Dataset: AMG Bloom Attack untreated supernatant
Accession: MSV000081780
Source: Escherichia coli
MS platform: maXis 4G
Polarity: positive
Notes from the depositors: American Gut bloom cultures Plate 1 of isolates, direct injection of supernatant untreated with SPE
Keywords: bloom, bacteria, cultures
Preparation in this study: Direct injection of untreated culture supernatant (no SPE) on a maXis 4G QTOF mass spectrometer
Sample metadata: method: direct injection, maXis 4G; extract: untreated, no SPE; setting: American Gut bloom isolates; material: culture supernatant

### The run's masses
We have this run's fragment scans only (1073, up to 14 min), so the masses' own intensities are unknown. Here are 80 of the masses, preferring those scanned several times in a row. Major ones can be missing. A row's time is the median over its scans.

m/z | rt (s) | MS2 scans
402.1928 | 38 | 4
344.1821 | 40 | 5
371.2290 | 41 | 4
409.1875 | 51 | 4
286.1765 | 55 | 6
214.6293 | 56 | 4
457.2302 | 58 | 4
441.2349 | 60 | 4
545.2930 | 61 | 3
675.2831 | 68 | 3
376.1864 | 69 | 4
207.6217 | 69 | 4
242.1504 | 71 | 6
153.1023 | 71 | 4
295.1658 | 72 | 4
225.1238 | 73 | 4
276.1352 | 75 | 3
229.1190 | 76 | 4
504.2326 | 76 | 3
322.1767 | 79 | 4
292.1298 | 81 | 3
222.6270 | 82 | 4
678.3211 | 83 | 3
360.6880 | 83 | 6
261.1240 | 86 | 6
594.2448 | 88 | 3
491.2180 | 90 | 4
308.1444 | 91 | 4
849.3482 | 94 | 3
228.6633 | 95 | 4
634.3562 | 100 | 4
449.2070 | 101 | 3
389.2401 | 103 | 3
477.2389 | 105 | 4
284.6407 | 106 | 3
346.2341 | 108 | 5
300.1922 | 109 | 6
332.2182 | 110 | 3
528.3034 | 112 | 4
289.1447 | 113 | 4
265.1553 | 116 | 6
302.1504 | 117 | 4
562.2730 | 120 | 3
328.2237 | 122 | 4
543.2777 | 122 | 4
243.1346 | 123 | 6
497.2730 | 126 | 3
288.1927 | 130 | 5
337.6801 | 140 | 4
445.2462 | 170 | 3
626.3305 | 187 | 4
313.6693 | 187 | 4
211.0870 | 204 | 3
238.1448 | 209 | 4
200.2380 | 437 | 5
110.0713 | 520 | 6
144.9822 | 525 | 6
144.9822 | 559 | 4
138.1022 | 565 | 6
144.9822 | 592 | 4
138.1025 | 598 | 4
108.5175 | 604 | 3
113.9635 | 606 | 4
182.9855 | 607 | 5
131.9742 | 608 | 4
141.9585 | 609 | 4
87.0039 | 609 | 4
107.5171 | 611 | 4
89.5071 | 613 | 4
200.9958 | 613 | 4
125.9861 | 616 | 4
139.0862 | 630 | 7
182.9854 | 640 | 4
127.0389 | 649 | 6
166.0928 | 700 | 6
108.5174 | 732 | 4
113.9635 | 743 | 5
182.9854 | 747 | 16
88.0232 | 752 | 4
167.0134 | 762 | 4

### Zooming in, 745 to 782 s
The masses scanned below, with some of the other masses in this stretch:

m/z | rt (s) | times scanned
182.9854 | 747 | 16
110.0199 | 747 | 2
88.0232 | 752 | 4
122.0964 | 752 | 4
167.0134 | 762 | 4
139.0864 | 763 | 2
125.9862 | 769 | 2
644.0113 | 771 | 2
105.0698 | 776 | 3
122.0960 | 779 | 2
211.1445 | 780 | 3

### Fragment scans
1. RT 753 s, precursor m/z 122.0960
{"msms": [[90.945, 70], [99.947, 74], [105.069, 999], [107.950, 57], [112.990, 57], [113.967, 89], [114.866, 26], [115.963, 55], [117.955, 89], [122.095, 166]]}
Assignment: Composition C8H12N+; not identified further. (p = 0.98). Class: Benzene and substituted derivatives.
Peak assignments: 105.069: C8H9+; 122.095: C8H12N+ (precursor)

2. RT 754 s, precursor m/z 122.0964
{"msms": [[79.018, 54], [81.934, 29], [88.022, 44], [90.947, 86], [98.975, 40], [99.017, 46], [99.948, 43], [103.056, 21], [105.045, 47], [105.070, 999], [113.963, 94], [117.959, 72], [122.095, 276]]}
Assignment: Composition C8H12N+; not identified further. (p = 0.98). Class: Benzene and substituted derivatives.
Peak assignments: 105.070: C8H9+; 122.095: C8H12N+ (precursor)

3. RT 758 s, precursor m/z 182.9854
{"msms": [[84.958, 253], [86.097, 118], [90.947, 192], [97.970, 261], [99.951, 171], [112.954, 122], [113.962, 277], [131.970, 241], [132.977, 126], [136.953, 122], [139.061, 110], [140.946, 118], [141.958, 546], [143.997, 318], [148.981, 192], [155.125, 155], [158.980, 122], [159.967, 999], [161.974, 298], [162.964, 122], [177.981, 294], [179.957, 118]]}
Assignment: Likely inorganic or metal-containing ion. (p = 0.65)

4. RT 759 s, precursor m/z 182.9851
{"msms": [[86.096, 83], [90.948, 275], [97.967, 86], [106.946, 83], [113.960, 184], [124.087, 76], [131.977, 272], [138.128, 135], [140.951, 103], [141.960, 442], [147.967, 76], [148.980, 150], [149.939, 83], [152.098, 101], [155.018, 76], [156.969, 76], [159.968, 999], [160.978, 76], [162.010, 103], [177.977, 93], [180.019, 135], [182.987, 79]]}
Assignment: Likely inorganic or metal-containing ion. (p = 0.65)

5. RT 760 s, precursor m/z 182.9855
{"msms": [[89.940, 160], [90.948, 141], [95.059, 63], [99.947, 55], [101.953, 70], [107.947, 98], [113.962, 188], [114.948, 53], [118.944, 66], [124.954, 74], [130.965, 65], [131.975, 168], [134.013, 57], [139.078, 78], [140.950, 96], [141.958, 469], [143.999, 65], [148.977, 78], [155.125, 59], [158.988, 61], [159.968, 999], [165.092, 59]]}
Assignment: Likely inorganic or metal-containing ion. (p = 0.65)

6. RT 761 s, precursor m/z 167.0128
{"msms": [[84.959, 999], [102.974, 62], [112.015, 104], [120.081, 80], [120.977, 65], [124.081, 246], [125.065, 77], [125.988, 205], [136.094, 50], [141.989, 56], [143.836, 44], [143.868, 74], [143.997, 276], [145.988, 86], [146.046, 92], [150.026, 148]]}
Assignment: Likely inorganic or metal-containing ion. This scan alone may not settle the call. (p = 0.78)

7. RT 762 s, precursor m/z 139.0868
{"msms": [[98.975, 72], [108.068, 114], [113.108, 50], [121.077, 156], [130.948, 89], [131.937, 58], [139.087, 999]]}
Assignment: Likely formula C7H10N2O ([M+H]+, ion C7H11N2O+). (p = 0.95).
Chance of each structure for C7H10N2O [M+H]+: 5,6-diaminobicyclo[2.2.1]hepta-2,4-dien-1-ol, NC1=C2C=CC(O)(C2)C1N, p=0.14; 2-(2-methylidene-1H-pyrazin-3-yl)ethanol, C=C1NC=CN=C1CCO, p=0.06; 2-(6-amino-3-pyridinyl)ethanol, Nc1ccc(CCO)cn1, p=0.05; other, p=0.75
Peak assignments: 108.068: C6H8N2+•; 121.077: C7H9N2+; 139.087: C7H11N2O+ (precursor)

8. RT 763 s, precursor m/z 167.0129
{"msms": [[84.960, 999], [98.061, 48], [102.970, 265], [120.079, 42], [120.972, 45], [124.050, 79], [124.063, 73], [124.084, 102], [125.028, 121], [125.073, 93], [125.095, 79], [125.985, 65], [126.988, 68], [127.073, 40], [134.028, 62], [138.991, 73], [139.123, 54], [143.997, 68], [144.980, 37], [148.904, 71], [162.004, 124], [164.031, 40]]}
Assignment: Reads as calcium adduct ion (CaC5H7N2O2+). This scan alone may not settle the call. (p = 0.87)

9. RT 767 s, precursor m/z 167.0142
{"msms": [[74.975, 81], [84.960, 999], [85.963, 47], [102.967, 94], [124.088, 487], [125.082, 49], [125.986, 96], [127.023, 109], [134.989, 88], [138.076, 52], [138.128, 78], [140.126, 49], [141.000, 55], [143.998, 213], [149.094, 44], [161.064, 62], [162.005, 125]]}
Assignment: Likely inorganic or metal-containing ion. This scan alone may not settle the call. (p = 0.64)

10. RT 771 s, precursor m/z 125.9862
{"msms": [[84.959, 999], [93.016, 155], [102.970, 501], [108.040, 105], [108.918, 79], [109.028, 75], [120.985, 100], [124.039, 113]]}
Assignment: Reads as calcium adduct ion (CaC3H4NO2+). (p = 0.65)

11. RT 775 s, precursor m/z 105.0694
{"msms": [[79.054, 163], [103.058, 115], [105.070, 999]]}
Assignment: Composition C8H9+; not identified further. (p = 1.00).
Chance of each structure for C8H10O [M+H-H2O]+: 1-Phenylethanol, CC(O)c1ccccc1, p=0.26; 1-ethenylcyclohexa-2,4-dien-1-ol, C=CC1(O)C=CC=CC1, p=0.04; other, p=0.70
Peak assignments: 79.054: C6H7+; 105.070: C8H9+ (precursor)

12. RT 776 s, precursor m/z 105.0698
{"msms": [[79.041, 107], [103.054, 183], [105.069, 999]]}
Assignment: Ion formula probably C8H9+.

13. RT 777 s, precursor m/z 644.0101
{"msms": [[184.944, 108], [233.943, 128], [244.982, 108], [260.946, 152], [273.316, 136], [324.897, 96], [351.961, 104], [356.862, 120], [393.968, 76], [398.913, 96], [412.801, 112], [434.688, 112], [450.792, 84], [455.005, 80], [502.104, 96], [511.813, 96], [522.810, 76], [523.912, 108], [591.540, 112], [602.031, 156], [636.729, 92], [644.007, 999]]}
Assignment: Likely inorganic or metal-containing ion. (p = 0.65)

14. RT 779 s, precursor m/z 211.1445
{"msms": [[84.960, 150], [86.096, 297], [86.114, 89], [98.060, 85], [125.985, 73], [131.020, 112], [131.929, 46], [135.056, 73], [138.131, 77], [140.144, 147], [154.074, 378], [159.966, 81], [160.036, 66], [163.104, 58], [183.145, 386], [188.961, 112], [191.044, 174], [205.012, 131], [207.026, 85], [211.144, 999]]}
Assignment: Composition C11H19N2O2+; not identified further.

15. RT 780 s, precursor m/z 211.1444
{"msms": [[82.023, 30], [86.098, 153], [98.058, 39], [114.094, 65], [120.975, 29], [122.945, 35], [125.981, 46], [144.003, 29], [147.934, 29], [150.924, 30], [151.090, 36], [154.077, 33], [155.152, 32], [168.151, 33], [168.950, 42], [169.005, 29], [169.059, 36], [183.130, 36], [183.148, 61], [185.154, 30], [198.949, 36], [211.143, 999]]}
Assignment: Composition C11H19N2O2+; not identified further.

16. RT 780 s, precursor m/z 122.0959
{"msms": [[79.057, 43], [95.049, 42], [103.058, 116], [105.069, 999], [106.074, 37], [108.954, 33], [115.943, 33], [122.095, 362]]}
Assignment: Ion formula probably C8H12N+. This scan alone may not settle the call. (p = 0.74).
Peak assignments: 105.069: C8H9+; 122.095: C8H12N+ (precursor)

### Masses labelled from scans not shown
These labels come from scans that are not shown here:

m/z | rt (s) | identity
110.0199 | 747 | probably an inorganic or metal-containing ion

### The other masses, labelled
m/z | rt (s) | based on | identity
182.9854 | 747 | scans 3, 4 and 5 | probably an inorganic or metal-containing ion
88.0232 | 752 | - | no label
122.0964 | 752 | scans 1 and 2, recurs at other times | C8H12N+ (perhaps background, or a peak's tail)
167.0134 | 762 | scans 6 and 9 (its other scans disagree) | probably an inorganic or metal-containing ion
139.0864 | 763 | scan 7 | probably C7H10N2O [M+H]+
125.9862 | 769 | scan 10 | probably a calcium adduct ion
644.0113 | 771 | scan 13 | probably an inorganic or metal-containing ion
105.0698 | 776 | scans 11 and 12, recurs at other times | C8H9+ (perhaps background, or a peak's tail)
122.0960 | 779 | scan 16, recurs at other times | tentatively C8H12N+ (perhaps background, or a peak's tail)
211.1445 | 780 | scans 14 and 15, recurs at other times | probably C11H19N2O2+ (perhaps background, or a peak's tail)